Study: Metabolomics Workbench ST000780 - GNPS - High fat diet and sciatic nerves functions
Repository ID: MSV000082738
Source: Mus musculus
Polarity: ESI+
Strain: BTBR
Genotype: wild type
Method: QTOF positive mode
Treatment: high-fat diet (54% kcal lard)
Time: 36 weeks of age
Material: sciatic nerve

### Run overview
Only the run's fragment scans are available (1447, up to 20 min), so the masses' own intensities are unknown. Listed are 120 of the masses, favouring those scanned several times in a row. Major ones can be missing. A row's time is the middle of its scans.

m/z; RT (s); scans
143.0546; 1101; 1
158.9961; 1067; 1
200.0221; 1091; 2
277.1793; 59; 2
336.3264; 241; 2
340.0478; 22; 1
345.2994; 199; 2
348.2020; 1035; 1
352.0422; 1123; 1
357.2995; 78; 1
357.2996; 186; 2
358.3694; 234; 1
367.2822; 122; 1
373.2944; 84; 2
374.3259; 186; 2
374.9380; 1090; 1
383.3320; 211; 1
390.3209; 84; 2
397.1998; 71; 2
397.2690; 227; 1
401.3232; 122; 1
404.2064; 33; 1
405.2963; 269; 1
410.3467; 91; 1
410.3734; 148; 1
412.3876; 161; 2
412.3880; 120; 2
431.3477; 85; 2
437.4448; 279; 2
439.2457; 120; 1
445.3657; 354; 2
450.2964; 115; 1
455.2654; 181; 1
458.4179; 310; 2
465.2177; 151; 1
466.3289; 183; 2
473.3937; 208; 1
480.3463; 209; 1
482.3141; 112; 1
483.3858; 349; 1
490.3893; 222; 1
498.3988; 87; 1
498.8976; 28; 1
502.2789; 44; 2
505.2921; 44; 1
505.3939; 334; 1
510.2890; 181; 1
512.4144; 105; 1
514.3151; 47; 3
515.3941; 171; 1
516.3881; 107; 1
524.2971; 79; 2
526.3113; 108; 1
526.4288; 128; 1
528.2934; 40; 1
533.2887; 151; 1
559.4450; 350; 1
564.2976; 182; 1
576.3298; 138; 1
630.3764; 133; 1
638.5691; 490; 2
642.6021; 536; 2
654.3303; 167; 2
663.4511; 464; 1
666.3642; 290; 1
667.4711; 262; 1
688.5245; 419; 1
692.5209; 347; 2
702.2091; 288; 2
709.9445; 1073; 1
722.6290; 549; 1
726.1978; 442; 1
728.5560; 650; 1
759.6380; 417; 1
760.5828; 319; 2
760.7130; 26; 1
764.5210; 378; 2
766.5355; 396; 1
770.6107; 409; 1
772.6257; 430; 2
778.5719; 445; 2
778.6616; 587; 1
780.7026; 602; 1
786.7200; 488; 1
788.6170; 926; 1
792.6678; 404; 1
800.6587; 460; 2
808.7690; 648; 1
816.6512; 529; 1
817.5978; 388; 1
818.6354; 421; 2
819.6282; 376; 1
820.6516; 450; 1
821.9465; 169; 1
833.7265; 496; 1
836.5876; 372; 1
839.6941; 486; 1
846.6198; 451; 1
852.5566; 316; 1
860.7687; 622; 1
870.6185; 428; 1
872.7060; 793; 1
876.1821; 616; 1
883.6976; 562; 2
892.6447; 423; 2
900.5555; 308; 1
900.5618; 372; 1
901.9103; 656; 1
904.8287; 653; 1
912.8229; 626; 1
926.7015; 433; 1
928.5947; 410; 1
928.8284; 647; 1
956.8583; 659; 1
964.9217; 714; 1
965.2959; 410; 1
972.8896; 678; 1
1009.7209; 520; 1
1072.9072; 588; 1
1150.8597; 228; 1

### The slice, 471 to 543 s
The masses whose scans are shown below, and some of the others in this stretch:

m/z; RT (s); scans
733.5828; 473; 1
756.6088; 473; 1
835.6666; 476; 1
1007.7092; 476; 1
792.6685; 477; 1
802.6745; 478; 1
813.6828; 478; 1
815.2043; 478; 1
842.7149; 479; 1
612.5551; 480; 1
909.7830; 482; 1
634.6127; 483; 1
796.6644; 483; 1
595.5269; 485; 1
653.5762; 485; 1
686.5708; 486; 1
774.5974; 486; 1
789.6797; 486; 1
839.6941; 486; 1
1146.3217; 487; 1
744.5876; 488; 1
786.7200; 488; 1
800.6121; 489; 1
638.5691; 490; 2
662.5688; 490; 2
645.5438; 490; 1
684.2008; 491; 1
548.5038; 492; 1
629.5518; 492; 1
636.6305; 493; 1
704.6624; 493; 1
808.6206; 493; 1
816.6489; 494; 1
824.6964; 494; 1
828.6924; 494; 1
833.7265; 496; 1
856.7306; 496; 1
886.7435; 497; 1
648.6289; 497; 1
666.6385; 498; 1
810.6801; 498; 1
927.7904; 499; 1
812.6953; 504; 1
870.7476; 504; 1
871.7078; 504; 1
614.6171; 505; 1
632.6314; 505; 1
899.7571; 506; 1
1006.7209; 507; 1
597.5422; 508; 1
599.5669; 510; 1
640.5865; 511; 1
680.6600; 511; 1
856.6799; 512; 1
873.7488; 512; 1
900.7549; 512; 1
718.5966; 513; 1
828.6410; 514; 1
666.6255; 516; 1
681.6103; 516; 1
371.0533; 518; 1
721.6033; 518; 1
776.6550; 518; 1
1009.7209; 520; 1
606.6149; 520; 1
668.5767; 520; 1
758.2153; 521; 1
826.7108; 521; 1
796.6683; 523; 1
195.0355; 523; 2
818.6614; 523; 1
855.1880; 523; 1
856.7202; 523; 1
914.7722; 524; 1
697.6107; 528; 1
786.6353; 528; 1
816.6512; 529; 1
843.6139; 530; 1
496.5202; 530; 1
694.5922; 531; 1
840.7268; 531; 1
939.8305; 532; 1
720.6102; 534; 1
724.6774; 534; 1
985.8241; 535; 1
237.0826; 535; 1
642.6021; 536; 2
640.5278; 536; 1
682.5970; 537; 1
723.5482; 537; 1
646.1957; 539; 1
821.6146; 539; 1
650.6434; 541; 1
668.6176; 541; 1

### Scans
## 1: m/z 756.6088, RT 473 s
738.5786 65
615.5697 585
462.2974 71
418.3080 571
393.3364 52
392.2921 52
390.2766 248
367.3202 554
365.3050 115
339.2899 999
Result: Formula candidates: C47H82NO6+, score 0.24.

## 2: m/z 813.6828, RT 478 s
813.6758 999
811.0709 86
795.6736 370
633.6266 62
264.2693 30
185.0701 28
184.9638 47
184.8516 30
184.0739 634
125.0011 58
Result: Lipid: SM 42:2;O2 (C47H93N2O6P, [M+H]+). Only the total of carbons and double bonds is known.
Peak assignments: 795.6736 C47H92N2O5P+ loss of H2O; 264.2693 C18H34N+; 184.0739 C5H15NO4P+; 125.0011 C2H6O4P+

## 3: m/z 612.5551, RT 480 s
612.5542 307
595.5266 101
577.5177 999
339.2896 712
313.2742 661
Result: Level 3: DG 16:0_18:1 | C37H70O5 | [M+NH4]+.
Peak assignments: 612.5542 C37H74NO5+ precursor; 577.5177 C37H69O4+ loss of H2O + NH3; 339.2896 C21H39O3+; 313.2742 C19H37O3+

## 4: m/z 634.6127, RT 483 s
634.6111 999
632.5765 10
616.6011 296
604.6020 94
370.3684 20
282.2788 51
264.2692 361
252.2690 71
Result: Fragments are those of a ceramide. Mass fits Cer 18:1;O2/23:1, C41H79NO3, as [M+H]+. Double-bond positions are not determined.
Peak assignments: 634.6111 C41H80NO3+ precursor; 616.6011 C41H78NO2+ loss of H2O; 604.6020 C40H78NO2+ loss of CH2O; 370.3684 C23H48NO2+; 282.2788 C18H36NO+; 264.2692 C18H34N+; 252.2690 C17H34N+

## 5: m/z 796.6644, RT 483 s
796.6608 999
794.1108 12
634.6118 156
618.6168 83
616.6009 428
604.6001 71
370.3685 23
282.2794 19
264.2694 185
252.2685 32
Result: hexosylceramide; HexCer 18:1;O2/23:1; C47H89NO8; [M+H]+. Double-bond positions are not determined.
Peak assignments: 796.6608 C47H90NO8+ precursor; 634.6118 C41H80NO3+; 618.6168 C41H80NO2+; 616.6009 C41H78NO2+; 604.6001 C40H78NO2+; 370.3685 C23H48NO2+; 282.2794 C18H36NO+; 264.2694 C18H34N+; 252.2685 C17H34N+

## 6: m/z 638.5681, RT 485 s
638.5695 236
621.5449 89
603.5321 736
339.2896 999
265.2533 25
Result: The fragments point to diacylglycerol: DG 18:1_18:1, C39H72O5, [M+NH4]+.
Peak assignments: 638.5695 C39H76NO5+ precursor; 621.5449 C39H73O5+ loss of NH3; 603.5321 C39H71O4+ loss of H2O + NH3; 339.2896 C21H39O3+

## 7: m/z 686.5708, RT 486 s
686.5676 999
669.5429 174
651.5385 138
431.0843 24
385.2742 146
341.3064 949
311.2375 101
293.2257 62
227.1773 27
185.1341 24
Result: diacylglycerol; DG 18:0_22:6; C43H72O5; [M+NH4]+. Chain lengths come from the fragments; sn-positions and double-bond positions are open.
Peak assignments: 686.5676 C43H76NO5+ precursor; 669.5429 C43H73O5+ loss of NH3; 651.5385 C43H71O4+ loss of H2O + NH3; 385.2742 C25H37O3+; 341.3064 C21H41O3+; 311.2375 C22H31O+; 293.2257 C22H29+

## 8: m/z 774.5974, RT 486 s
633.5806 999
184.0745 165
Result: Ion formula C43H85NO8P+; adduct and structure open.
Peak assignments: 633.5806 C41H77O4+; 184.0745 C5H15NO4P+

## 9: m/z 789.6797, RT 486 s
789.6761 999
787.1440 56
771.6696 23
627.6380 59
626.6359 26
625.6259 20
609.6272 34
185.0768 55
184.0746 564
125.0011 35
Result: Level 3: SM 40:0;O2 | C45H93N2O6P | [M+H]+.
Peak assignments: 627.6380 C39H83N2O3+; 609.6272 C39H81N2O2+; 184.0746 C5H15NO4P+; 125.0011 C2H6O4P+

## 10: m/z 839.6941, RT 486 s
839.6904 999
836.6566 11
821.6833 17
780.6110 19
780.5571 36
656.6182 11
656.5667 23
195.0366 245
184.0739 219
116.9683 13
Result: Lipid: SM 44:3;O2 (C49H95N2O6P, [M+H]+).
Peak assignments: 184.0739 C5H15NO4P+

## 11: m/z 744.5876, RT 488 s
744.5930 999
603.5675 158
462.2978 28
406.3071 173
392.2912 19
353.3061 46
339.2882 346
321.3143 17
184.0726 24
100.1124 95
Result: Ion formula C42H83NO7P+; adduct and structure open.
Peak assignments: 744.5930 C42H83NO7P+ precursor; 462.2978 C23H45NO6P+; 406.3071 C21H45NO4P+; 392.2912 C20H43NO4P+; 353.3061 C22H41O3+; 339.2882 C21H39O3+; 321.3143 C22H41O+; 184.0726 C5H15NO4P+; 100.1124 C6H14N+

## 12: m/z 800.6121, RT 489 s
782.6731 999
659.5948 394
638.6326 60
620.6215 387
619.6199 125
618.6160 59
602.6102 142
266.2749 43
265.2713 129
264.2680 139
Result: PE 40:2, C45H86NO8P, [M+H]+; phosphatidylethanolamine by its class-specific fragments. Only the total of carbons and double bonds is known.
Peak assignments: 659.5948 C43H79O4+; 264.2680 C18H34N+

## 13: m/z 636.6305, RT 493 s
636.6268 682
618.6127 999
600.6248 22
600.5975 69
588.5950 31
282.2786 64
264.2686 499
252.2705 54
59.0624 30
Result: Level 3: Cer 18:1;O2/23:0 | C41H81NO3 | [M+H]+. Double-bond positions are not determined.
Peak assignments: 282.2786 C18H36NO+; 264.2686 C18H34N+; 252.2705 C17H34N+

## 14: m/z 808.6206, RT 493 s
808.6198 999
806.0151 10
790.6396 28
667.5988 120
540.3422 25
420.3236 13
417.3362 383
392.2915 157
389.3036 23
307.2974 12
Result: Likely formula C47H86NO7P ([M+H]+, ion C47H87NO7P+). Likely class: Glycerophospholipids.
Peak assignments: 808.6198 C47H87NO7P+ precursor; 540.3422 C29H51NO6P+; 417.3362 C27H45O3+; 392.2915 C20H43NO4P+; 389.3036 C25H41O3+

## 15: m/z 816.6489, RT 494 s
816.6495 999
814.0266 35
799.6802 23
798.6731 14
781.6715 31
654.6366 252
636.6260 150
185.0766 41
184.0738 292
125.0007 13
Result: Lipid: PC 38:1 (C46H90NO8P, [M+H]+). Only the total of carbons and double bonds is known.
Peak assignments: 816.6495 C46H91NO8P+ precursor; 184.0738 C5H15NO4P+; 125.0007 C2H6O4P+

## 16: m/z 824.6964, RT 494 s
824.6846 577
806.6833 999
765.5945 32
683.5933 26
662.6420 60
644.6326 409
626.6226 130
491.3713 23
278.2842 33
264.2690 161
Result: [M+H]+ of HexCer 43:2;O2, C49H93NO8.
Peak assignments: 806.6833 C49H92NO7+ loss of H2O; 662.6420 C43H84NO3+; 644.6326 C43H82NO2+; 626.6226 C43H80NO+; 264.2690 C18H34N+

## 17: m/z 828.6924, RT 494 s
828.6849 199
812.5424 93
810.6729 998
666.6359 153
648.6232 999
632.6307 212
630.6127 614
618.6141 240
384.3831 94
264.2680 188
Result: Likely formula C48H93NO9 ([M+H]+, ion C48H94NO9+).
Peak assignments: 828.6849 C48H94NO9+ precursor; 666.6359 C46H82O2+•; 648.6232 C46H80O+•; 632.6307 C46H80+•; 630.6127 C46H78+•; 618.6141 C45H78+•; 384.3831 C24H50NO2+; 264.2680 C18H34N+

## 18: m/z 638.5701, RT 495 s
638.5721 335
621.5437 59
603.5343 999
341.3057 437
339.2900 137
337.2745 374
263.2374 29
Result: Lipid: DG 36:2 (C39H72O5, [M+NH4]+). Sum composition; the individual chains are not resolved.
Peak assignments: 638.5721 C39H76NO5+ precursor; 621.5437 C39H73O5+ loss of NH3; 603.5343 C39H71O4+ loss of H2O + NH3; 341.3057 C21H41O3+; 339.2900 C21H39O3+; 337.2745 C21H37O3+

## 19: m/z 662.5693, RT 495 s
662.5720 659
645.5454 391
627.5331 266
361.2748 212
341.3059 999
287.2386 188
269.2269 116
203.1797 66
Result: diacylglycerol; DG 18:0_20:4; C41H72O5; [M+NH4]+. Chain lengths come from the fragments; sn-positions and double-bond positions are open.
Peak assignments: 662.5720 C41H76NO5+ precursor; 645.5454 C41H73O5+ loss of NH3; 627.5331 C41H71O4+ loss of H2O + NH3; 361.2748 C23H37O3+; 341.3059 C21H41O3+; 287.2386 C20H31O+; 269.2269 C20H29+; 203.1797 C15H23+

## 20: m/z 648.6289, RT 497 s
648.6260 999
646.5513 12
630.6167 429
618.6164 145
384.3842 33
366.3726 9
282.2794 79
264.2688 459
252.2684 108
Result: [M+H]+ of Cer 18:1;O2/24:1, C42H81NO3 (rule-based lipid annotation).
Peak assignments: 648.6260 C42H82NO3+ precursor; 630.6167 C42H80NO2+ loss of H2O; 618.6164 C41H80NO2+ loss of CH2O; 384.3842 C24H50NO2+; 282.2794 C18H36NO+; 264.2688 C18H34N+; 252.2684 C17H34N+

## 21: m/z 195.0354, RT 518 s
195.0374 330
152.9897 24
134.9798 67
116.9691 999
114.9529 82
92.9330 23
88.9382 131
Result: Likely inorganic or metal-containing ion.

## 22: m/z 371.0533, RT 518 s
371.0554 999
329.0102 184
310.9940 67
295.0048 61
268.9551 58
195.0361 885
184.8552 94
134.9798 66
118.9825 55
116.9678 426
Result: Likely metal adduct ion.

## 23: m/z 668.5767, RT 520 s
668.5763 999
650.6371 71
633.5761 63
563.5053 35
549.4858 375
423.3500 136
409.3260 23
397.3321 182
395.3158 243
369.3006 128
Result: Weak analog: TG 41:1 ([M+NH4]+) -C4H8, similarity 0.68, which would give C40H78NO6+. Formula candidates: C40H78NO6+, score 0.22.

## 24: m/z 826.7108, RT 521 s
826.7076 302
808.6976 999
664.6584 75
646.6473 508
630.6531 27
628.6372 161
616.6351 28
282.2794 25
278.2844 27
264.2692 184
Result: Ion formula C49H96NO8+; adduct and structure open.

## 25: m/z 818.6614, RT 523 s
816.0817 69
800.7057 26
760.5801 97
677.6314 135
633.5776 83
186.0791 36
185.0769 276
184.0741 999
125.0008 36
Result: Lipid: PC 38:0 (C46H92NO8P, [M+H]+). Only the total of carbons and double bonds is known.
Peak assignments: 184.0741 C5H15NO4P+

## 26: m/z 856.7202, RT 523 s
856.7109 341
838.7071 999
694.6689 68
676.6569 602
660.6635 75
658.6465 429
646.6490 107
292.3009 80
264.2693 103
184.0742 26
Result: Ion formula C50H98NO9+; adduct and structure open. Likely class: Sphingolipids.
Peak assignments: 694.6689 C44H88NO4+; 676.6569 C44H86NO3+; 660.6635 C44H86NO2+; 658.6465 C44H84NO2+; 646.6490 C43H84NO2+; 292.3009 C20H38N+; 264.2693 C18H34N+

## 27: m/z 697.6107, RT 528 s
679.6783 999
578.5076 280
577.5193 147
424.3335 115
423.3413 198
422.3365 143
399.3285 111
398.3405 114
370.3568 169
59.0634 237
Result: Likely inorganic or metal-containing ion. This scan alone may not settle the call.

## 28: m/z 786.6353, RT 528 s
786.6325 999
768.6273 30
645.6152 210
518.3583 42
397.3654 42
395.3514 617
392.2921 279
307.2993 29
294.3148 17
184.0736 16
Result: Likely formula C45H88NO7P ([M+H]+, ion C45H89NO7P+).
Peak assignments: 786.6325 C45H89NO7P+ precursor; 768.6273 C45H87NO6P+ loss of H2O; 518.3583 C27H53NO6P+; 395.3514 C25H47O3+; 392.2921 C20H43NO4P+; 307.2993 C21H39O+

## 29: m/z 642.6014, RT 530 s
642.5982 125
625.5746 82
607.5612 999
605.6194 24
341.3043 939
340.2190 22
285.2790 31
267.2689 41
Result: DG 18:0_18:0, C39H76O5, [M+NH4]+; diacylglycerol by its class-specific fragments. Branching and the place of the chain on the backbone are not determined.
Peak assignments: 642.5982 C39H80NO5+ precursor; 625.5746 C39H77O5+ loss of NH3; 341.3043 C21H41O3+; 267.2689 C18H35O+

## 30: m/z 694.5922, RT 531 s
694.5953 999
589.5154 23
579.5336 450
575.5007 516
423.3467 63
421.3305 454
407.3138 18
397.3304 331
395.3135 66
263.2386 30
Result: Likely formula C42H76O6 ([M+NH4]+, ion C42H80NO6+). Likely class: Glycerolipids.
Peak assignments: 694.5953 C42H80NO6+ precursor; 579.5336 C37H71O4+; 575.5007 C37H67O4+; 423.3467 C26H47O4+; 421.3305 C26H45O4+; 397.3304 C24H45O4+; 263.2386 C18H31O+

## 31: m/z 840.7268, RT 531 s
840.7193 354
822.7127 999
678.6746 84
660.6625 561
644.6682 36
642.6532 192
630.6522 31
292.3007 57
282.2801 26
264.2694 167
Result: Ion formula C50H98NO8+; adduct and structure open.

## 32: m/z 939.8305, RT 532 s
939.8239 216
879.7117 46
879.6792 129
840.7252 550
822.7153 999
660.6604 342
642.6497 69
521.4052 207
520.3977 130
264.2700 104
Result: Probably HexCer 50:2;O2, C56H107NO8, as [M+NH4]+.
Peak assignments: 840.7252 C50H98NO8+ loss of C6H13N; 822.7153 C50H96NO7+; 521.4052 C28H57O8+; 264.2700 C18H34N+

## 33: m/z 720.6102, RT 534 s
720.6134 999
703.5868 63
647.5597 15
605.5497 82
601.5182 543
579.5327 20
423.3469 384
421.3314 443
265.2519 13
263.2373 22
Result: Likely formula C44H78O6 ([M+NH4]+, ion C44H82NO6+).
Peak assignments: 720.6134 C44H82NO6+ precursor; 703.5868 C44H79O6+ loss of NH3; 605.5497 C39H73O4+; 601.5182 C39H69O4+; 423.3469 C26H47O4+; 421.3314 C26H45O4+

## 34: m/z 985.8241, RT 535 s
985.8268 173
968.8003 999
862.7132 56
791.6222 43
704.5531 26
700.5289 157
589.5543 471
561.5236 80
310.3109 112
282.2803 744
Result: Best ion formula, uncertain: C57H114N2O8P+. This ion alone may not settle the call.
Peak assignments: 985.8268 C57H114N2O8P+ precursor; 968.8003 C57H111NO8P+ loss of NH3; 700.5289 C39H75NO7P+; 310.3109 C20H40NO+; 282.2803 C18H36NO+

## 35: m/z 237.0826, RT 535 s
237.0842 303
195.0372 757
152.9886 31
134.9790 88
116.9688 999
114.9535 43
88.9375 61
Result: Likely inorganic or metal-containing ion.

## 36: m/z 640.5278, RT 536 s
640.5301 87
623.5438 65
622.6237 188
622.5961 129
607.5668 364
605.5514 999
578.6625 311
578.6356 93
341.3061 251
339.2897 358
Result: Likely inorganic or metal-containing ion.

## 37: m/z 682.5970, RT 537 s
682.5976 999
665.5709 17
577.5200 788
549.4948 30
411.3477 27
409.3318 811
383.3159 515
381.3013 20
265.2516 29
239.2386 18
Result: Likely formula C41H76O6 ([M+NH4]+, ion C41H80NO6+). Likely class: Glycerolipids.
Peak assignments: 682.5976 C41H80NO6+ precursor; 577.5200 C37H69O4+; 409.3318 C25H45O4+; 383.3159 C23H43O4+

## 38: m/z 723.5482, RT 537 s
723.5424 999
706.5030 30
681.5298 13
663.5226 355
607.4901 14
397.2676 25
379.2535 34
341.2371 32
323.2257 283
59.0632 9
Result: Formula candidates: C41H75N2O8+, score 0.09.

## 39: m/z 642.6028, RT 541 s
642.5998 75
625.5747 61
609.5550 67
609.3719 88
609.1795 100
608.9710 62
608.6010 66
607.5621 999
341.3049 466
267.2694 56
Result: [M+NH4]+ of DG 18:0_18:0, C39H76O5 (rule-based lipid annotation). The spectrum gives chain length, not branching or attachment site.
Peak assignments: 642.5998 C39H80NO5+ precursor; 625.5747 C39H77O5+ loss of NH3; 341.3049 C21H41O3+; 267.2694 C18H35O+

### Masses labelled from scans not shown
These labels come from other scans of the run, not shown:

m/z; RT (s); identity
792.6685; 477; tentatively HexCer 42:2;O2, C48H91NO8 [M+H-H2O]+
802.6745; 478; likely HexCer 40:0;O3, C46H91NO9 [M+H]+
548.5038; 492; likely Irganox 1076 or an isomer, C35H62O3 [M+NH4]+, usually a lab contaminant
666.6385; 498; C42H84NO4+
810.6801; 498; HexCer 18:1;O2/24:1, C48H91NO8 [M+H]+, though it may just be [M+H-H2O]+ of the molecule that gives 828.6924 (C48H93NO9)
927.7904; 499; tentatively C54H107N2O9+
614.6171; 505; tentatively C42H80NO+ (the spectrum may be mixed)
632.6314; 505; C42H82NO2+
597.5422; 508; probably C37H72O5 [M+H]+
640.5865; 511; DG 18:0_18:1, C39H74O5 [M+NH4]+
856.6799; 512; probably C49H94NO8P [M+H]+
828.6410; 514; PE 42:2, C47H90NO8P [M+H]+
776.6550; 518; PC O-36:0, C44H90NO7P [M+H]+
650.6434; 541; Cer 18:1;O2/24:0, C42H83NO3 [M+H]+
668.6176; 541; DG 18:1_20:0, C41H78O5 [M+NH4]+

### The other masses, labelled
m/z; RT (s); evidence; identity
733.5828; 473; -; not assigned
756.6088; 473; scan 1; not assigned
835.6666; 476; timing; probably [M+Na]+ of the molecule that gives 813.6828 (SM 42:2;O2)
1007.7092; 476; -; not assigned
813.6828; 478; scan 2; SM 42:2;O2, C47H93N2O6P [M+H]+
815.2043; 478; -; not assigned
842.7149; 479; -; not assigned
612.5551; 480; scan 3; DG 16:0_18:1, C37H70O5 [M+NH4]+
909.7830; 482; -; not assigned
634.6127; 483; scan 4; Cer 18:1;O2/23:1, C41H79NO3 [M+H]+
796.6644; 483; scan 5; HexCer 18:1;O2/23:1, C47H89NO8 [M+H]+
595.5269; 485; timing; probably [M+H]+ of the molecule that gives 612.5551 (DG 16:0_18:1)
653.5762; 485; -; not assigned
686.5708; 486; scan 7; DG 18:0_22:6, C43H72O5 [M+NH4]+
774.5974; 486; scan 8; C43H85NO8P+
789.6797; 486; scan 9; SM 40:0;O2, C45H93N2O6P [M+H]+
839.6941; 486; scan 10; SM 44:3;O2, C49H95N2O6P [M+H]+
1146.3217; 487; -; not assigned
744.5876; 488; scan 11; C42H83NO7P+
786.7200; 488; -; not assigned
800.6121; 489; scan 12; PE 40:2, C45H86NO8P [M+H]+
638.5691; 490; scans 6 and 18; DG 18:1_18:1, C39H72O5 [M+NH4]+
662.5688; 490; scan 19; DG 18:0_20:4, C41H72O5 [M+NH4]+
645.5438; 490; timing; probably [M+H]+ of the molecule that gives 662.5688 (DG 18:0_20:4)
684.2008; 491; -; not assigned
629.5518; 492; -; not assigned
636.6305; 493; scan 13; Cer 18:1;O2/23:0, C41H81NO3 [M+H]+
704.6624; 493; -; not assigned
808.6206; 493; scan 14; probably C47H86NO7P [M+H]+
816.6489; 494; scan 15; PC 38:1, C46H90NO8P [M+H]+
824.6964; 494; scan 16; HexCer 43:2;O2, C49H93NO8 [M+H]+
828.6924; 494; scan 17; probably C48H93NO9 [M+H]+
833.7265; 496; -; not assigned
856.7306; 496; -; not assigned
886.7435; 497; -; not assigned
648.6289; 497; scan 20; Cer 18:1;O2/24:1, C42H81NO3 [M+H]+
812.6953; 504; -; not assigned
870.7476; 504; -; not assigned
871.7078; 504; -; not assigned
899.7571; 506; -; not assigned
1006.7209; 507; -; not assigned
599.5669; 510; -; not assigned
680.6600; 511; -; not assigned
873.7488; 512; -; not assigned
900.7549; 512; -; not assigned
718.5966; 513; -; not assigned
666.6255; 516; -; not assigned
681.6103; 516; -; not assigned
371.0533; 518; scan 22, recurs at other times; probably a metal adduct ion (perhaps background, or a peak's tail)
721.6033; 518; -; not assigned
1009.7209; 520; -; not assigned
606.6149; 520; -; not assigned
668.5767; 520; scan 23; not assigned
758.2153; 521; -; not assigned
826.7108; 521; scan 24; probably C49H96NO8+
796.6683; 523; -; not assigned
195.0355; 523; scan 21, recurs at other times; probably an inorganic or metal-containing ion (perhaps background, or a peak's tail)
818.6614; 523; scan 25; PC 38:0, C46H92NO8P [M+H]+
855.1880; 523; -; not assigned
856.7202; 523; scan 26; C50H98NO9+
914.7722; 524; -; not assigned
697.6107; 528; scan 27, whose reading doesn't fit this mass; not assigned
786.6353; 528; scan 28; probably C45H88NO7P [M+H]+
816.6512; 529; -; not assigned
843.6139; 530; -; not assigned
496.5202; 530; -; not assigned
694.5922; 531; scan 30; probably C42H76O6 [M+NH4]+
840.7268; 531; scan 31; probably C50H98NO8+
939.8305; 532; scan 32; likely HexCer 50:2;O2, C56H107NO8 [M+NH4]+
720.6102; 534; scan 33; probably C44H78O6 [M+NH4]+
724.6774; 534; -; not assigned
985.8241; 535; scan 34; tentatively C57H114N2O8P+
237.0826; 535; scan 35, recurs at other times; probably an inorganic or metal-containing ion (perhaps background, or a peak's tail)
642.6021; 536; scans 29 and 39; DG 18:0_18:0, C39H76O5 [M+NH4]+
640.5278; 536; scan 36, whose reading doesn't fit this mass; not assigned
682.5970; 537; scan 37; probably C41H76O6 [M+NH4]+
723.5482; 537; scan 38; not assigned
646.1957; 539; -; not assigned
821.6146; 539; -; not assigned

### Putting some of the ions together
- At 478 s, 2 masses probably come from one molecule, SM 42:2;O2 (C47H93N2O6P): 813.6828 [M+H]+ and 835.6666 [M+Na]+.
- At 480 s, 2 masses probably come from one molecule, DG 16:0_18:1 (C37H70O5): 612.5551 [M+NH4]+ and 595.5269 [M+H]+.
- At 490 s, 2 masses probably come from one molecule, DG 18:0_20:4 (C41H72O5): 662.5688 [M+NH4]+ and 645.5438 [M+H]+.